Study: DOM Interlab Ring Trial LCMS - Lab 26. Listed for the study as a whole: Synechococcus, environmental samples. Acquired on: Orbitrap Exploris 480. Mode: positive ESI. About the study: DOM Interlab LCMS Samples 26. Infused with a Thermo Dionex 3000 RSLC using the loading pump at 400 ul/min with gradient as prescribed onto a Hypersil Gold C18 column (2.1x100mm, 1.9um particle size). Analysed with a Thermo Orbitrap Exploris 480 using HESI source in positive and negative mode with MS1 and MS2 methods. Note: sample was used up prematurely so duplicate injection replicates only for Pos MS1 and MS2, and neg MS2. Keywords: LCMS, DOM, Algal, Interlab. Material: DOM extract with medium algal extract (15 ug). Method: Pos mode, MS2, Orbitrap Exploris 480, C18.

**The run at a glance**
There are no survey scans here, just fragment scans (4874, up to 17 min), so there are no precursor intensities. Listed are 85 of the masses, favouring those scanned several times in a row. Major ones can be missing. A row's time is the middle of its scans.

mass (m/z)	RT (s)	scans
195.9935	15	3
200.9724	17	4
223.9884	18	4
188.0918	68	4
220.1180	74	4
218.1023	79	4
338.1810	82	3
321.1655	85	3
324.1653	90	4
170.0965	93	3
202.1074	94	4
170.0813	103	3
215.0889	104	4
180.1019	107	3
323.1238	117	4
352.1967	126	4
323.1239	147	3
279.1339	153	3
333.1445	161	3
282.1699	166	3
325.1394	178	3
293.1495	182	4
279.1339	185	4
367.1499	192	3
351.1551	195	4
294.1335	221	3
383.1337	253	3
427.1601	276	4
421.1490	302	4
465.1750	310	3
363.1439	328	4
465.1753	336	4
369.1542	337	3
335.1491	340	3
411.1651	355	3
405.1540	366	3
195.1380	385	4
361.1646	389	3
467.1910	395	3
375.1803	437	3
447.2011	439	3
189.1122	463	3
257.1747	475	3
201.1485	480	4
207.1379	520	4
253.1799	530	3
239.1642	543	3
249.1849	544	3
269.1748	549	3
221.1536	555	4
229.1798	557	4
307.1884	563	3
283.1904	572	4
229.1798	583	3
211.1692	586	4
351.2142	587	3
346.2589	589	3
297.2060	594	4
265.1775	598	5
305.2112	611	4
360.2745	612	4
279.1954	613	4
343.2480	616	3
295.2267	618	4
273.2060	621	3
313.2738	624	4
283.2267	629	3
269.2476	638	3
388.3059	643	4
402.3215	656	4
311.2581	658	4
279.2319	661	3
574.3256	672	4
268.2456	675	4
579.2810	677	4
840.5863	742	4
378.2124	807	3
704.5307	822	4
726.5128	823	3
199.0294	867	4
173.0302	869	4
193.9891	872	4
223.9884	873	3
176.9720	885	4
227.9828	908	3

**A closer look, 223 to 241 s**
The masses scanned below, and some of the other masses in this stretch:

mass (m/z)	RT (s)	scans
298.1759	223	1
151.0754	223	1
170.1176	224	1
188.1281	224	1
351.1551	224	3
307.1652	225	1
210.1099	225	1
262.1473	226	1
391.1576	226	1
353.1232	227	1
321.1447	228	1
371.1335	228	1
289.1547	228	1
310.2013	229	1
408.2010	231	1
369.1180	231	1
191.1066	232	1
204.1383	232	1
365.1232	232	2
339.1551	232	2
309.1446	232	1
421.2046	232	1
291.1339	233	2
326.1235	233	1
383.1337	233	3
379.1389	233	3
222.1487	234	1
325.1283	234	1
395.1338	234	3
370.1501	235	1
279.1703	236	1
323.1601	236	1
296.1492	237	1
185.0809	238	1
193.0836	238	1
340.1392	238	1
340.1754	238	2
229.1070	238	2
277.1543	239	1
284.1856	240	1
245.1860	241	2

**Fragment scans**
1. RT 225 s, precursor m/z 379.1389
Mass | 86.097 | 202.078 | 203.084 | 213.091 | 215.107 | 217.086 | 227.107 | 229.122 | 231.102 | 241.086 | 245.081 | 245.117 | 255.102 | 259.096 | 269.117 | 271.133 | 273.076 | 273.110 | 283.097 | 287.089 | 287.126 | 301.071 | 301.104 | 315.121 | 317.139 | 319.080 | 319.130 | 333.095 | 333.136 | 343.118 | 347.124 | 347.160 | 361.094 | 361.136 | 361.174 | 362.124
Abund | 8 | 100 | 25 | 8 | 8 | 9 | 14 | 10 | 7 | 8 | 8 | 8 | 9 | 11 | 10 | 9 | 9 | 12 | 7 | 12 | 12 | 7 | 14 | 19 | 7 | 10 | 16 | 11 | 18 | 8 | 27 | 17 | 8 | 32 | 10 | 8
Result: Ion formula C19H23O8+; adduct and structure open. A better scan would help confirm this.

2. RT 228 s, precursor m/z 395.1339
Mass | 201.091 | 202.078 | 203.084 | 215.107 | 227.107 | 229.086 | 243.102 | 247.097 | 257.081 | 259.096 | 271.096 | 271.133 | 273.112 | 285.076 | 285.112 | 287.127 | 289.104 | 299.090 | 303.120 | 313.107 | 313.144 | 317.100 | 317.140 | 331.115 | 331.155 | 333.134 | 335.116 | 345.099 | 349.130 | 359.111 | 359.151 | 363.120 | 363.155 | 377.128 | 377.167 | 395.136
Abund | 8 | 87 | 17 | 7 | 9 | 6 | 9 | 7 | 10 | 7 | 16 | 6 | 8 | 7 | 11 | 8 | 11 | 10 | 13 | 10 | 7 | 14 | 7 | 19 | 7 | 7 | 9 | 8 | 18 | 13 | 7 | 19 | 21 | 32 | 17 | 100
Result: Ion formula C19H23O9+; adduct and structure open. This ion alone may not settle the call.

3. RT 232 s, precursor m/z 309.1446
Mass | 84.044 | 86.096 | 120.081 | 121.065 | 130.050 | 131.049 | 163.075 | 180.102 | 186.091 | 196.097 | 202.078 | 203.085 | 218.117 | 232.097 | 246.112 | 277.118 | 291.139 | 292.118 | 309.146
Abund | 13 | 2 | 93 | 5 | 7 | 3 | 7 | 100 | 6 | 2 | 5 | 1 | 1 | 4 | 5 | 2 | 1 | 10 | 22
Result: Assigned ions: 292.118 C15H18NO5+, 180.102 C10H14NO2+, 120.081 C8H10N+, 84.044 C4H6NO+. Likely formula C15H20N2O5 ([M+H]+, ion C15H21N2O5+).
Ranked candidates for C15H20N2O5 [M+H]+:
- COC(=O)C(Cc1ccccc1)NC(=O)CCC(N)C(=O)O (in silico): 0.23
- not listed: 0.77

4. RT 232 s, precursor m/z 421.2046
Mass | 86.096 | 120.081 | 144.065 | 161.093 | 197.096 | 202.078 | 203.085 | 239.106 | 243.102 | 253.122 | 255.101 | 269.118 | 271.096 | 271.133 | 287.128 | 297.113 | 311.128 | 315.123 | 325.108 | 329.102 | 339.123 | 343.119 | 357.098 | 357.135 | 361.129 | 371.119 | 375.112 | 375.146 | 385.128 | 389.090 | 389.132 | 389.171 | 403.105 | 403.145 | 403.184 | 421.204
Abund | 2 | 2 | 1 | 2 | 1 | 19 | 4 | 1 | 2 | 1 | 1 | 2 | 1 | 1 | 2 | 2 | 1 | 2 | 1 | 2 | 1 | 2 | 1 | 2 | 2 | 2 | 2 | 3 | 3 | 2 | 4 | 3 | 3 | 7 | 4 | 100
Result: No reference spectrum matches. Formula: undetermined. Low-mass fragments fit 144.065 C6H10NO3+, 120.081 C8H10N+, 86.096 C5H12N+.

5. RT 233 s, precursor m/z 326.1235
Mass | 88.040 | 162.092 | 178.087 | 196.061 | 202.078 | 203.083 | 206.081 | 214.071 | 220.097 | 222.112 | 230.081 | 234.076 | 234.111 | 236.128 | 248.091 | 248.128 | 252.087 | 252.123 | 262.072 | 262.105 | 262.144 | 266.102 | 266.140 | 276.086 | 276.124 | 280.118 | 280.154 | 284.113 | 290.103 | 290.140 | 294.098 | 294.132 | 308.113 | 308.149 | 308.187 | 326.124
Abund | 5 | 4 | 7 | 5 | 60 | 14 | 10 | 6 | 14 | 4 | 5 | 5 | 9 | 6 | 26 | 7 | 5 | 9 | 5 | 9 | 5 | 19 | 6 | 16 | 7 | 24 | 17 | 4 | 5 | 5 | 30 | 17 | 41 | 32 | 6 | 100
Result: Assigned product ions: 308.113 C15H18NO6+, 294.098 C14H16NO6+, 248.091 C13H14NO4+. Best ion formula, uncertain: C15H20NO7+.

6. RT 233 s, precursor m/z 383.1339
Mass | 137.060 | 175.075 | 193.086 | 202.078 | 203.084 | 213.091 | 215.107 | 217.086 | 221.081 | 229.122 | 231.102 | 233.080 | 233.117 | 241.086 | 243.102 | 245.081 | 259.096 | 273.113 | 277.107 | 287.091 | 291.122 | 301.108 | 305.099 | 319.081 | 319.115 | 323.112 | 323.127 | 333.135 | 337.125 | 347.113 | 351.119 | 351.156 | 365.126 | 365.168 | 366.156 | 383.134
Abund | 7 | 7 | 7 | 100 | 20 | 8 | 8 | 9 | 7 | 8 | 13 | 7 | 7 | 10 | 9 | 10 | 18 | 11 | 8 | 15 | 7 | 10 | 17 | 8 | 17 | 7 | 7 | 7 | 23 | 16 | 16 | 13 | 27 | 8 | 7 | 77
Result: Assigned product ions: 347.113 C18H19O7+, 287.091 C16H15O5+, 259.096 C15H15O4+, 231.102 C14H15O3+. Likely formula C18H22O9 ([M+H]+, ion C18H23O9+).

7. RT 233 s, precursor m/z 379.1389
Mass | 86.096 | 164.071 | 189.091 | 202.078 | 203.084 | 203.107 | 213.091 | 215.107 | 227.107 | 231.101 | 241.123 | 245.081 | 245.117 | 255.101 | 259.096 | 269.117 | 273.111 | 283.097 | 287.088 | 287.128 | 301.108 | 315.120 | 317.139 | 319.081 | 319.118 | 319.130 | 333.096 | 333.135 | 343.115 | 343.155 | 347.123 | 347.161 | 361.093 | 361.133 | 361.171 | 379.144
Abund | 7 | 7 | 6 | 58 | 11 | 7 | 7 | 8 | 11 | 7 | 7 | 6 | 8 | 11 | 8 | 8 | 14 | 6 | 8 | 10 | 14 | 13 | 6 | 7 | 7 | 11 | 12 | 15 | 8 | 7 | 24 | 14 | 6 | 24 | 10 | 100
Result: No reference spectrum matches. Formula: undetermined. Precursor loses C2H4O2 to 319.118, C6H8O6 to 203.107. Low-mass fragments fit 86.096 C5H12N+.

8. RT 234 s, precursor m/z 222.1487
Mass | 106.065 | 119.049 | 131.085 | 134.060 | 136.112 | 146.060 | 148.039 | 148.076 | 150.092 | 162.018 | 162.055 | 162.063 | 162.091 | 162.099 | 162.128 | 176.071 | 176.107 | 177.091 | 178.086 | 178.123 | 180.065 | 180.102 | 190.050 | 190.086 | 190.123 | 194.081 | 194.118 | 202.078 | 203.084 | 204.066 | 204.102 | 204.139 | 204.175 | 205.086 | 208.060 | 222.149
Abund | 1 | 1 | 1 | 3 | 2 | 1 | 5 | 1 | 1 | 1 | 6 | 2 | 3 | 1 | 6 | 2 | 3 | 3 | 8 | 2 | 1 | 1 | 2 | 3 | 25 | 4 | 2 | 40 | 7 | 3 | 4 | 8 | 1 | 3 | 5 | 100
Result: Peaks explained: 204.139 C13H18NO+, 190.123 C12H16NO+. Best ion formula, uncertain: C13H20NO2+.

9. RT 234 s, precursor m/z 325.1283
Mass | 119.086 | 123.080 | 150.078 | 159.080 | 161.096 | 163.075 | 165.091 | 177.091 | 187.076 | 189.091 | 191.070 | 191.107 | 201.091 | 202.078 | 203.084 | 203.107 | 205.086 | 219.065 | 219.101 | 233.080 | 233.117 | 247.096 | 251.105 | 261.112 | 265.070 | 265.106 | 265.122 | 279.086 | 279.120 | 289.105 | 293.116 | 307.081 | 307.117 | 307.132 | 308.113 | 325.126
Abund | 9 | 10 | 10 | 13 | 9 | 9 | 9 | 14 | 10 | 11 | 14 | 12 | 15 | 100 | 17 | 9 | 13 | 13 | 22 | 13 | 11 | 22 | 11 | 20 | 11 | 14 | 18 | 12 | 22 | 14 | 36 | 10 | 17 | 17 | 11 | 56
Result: Assigned ions: 307.117 C16H19O6+, 261.112 C15H17O4+, 247.096 C14H15O4+, 219.101 C13H15O3+, 201.091 C13H13O2+, 177.091 C11H13O2+. Likely formula C16H20O7 ([M+H]+, ion C16H21O7+).

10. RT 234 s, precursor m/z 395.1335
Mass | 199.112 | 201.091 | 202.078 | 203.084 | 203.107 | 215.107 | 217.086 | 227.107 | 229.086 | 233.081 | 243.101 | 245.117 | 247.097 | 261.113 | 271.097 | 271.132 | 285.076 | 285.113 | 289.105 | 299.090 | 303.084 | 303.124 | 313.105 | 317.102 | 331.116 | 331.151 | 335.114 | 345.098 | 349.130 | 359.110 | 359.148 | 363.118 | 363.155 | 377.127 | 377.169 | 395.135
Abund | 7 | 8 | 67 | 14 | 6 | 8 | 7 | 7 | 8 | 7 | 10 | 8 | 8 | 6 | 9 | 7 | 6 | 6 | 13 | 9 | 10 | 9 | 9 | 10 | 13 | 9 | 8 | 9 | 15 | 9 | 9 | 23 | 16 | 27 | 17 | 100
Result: Best ion formula, uncertain: C19H23O9+. This ion alone may not settle the call.

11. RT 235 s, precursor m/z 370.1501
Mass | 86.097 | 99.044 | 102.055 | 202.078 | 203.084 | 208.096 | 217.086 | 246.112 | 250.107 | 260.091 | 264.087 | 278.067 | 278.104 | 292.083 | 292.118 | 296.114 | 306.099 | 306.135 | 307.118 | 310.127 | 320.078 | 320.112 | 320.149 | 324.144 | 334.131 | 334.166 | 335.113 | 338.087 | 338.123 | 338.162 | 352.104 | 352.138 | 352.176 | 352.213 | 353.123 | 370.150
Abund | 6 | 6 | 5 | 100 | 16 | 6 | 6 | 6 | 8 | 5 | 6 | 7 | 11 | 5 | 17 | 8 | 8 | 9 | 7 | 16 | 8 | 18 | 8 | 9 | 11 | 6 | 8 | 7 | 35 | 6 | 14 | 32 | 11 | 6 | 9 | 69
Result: Assigned ions: 353.123 C17H21O8+, 338.123 C16H20NO7+, 324.144 C16H22NO6+, 292.118 C15H18NO5+. Best ion formula, uncertain: C17H24NO8+.

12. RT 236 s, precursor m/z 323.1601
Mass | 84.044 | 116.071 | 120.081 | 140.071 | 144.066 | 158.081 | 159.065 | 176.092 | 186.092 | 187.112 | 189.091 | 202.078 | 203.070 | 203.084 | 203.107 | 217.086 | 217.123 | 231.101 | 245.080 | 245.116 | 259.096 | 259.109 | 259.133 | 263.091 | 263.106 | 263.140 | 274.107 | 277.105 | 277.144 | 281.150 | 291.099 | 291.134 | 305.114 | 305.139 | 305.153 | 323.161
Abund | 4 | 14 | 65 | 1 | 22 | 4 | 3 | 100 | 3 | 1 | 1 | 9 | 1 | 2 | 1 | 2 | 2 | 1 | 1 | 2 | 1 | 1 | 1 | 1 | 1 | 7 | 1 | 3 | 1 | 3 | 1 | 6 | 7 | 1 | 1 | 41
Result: Assigned product ions: 176.092 C7H14NO4+, 120.081 C8H10N+. Likely COC(=O)CCC(NC(=O)C(N)Cc1ccccc1)C(=O)OC or a close isomer (C16H22N2O5, [M+H]+).

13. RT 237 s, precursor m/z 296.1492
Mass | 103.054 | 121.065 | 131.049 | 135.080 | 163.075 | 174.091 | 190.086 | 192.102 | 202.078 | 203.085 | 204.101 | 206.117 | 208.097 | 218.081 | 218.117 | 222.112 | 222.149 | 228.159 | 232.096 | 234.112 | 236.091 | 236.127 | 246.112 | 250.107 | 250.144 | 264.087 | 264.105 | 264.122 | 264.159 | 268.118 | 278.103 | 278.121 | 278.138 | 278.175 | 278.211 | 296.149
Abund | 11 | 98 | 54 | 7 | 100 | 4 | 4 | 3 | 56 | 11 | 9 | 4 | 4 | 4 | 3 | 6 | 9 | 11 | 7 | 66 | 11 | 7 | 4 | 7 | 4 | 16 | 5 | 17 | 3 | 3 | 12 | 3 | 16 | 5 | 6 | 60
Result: Peaks explained: 234.112 C13H16NO3+, 163.075 C10H11O2+, 121.065 C8H9O+. Likely formula C15H21NO5 ([M+H]+, ion C15H22NO5+).

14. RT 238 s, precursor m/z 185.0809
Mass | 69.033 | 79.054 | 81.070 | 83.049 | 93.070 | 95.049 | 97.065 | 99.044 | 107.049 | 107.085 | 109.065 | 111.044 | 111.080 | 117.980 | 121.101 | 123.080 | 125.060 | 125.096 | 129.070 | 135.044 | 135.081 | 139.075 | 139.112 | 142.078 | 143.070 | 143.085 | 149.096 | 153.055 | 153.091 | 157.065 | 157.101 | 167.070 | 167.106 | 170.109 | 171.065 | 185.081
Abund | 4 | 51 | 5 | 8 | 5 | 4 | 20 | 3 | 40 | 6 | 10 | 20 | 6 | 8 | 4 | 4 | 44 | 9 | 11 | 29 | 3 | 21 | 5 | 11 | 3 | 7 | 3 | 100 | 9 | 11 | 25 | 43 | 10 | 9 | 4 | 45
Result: Peaks explained: 153.055 C8H9O3+, 125.060 C7H9O2+, 79.054 C6H7+. Ion formula C9H13O4+; adduct and structure open.

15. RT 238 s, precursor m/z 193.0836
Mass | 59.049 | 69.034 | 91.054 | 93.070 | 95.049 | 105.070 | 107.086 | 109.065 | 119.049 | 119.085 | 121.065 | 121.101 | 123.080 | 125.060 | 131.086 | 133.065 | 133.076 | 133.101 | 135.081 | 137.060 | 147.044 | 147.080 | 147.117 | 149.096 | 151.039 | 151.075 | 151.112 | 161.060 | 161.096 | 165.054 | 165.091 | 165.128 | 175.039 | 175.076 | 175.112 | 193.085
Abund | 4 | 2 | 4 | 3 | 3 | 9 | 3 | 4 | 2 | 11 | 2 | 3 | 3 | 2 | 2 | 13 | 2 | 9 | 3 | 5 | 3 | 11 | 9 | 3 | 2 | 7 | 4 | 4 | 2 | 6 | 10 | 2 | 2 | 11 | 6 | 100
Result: Fragment formulas: 133.065 C9H9O+, 119.085 C9H11+, 105.070 C8H9+. Likely formula C9H14O3 ([M+Na]+, ion C9H14NaO3+).

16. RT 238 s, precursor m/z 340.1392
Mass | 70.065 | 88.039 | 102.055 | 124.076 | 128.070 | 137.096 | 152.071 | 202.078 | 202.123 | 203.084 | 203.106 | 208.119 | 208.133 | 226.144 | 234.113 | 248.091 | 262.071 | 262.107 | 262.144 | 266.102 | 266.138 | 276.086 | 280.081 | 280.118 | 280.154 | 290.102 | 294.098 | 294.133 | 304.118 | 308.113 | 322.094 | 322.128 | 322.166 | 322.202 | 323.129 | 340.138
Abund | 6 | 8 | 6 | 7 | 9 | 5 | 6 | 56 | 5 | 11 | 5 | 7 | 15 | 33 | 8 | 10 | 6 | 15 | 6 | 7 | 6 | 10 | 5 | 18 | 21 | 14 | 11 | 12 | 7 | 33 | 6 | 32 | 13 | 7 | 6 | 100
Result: Peaks explained: 322.128 C16H20NO6+, 308.113 C15H18NO6+, 226.144 C12H20NO3+. Best ion formula, uncertain: C16H22NO7+.

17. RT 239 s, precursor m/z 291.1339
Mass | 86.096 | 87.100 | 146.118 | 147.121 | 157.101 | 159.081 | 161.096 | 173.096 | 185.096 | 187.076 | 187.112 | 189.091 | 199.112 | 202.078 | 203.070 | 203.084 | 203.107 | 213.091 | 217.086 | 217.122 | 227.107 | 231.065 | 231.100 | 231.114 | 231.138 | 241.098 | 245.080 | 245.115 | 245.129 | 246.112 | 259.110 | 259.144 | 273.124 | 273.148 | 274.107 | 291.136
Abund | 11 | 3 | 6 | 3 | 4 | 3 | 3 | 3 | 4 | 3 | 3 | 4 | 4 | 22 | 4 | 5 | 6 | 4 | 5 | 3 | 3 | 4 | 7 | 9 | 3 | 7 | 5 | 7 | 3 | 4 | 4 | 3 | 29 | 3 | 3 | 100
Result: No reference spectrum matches. Formula: undetermined. Precursor loses NH3 to 274.107, CH3NO to 246.112. Low-mass fragments fit 157.101 C12H13+, 86.096 C5H12N+.

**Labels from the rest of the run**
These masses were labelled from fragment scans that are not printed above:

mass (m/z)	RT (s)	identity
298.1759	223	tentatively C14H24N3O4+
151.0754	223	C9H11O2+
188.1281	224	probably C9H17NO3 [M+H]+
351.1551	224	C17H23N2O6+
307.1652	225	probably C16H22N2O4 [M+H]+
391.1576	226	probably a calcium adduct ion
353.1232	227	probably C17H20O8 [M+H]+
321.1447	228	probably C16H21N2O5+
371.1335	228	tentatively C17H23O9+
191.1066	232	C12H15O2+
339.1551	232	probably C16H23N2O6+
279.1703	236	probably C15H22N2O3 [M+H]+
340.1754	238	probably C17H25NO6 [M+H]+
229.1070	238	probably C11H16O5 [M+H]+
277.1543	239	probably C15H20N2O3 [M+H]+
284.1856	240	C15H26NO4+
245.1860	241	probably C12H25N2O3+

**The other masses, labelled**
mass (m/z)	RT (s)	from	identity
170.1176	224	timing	probably [M+H-H2O]+ of the molecule that gives 188.1281 (C9H17NO3)
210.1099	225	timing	probably [M+Na]+ of the molecule that gives 188.1281 (C9H17NO3)
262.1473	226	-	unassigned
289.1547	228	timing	probably [M+H-H2O]+ of the molecule that gives 307.1652 (C16H22N2O4)
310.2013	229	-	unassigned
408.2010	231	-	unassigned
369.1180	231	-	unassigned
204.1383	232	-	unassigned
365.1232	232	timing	probably [M+H-H2O]+ of the molecule that gives 383.1337 (C18H22O9)
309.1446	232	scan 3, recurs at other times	probably C15H20N2O5 [M+H]+ (perhaps background, or a peak's tail)
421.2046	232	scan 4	unassigned
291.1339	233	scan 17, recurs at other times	unassigned (perhaps background, or a peak's tail)
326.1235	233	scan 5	tentatively C15H20NO7+
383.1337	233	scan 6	probably C18H22O9 [M+H]+
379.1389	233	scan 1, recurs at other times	probably C19H23O8+ (perhaps background, or a peak's tail)
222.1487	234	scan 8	tentatively C13H20NO2+
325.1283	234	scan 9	probably C16H20O7 [M+H]+
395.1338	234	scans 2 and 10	probably C19H23O9+
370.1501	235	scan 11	tentatively C17H24NO8+
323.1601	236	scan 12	likely COC(=O)CCC(NC(=O)C(N)Cc1ccccc1)C(=O)OC or an isomer, C16H22N2O5 [M+H]+
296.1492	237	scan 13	probably C15H21NO5 [M+H]+
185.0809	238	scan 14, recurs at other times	C9H13O4+ (perhaps background, or a peak's tail)
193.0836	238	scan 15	probably C9H14O3 [M+Na]+
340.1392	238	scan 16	tentatively C16H22NO7+

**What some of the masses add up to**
- At 224 s, 3 masses probably come from one molecule, C9H17NO3: 188.1281 [M+H]+, 210.1099 [M+Na]+ and 170.1176 [M+H-H2O]+.
- At 225 s, 2 masses probably come from one molecule, C16H22N2O4: 307.1652 [M+H]+ and 289.1547 [M+H-H2O]+.
- At 233 s, 2 masses probably come from one molecule, C18H22O9: 383.1337 [M+H]+ and 365.1232 [M+H-H2O]+.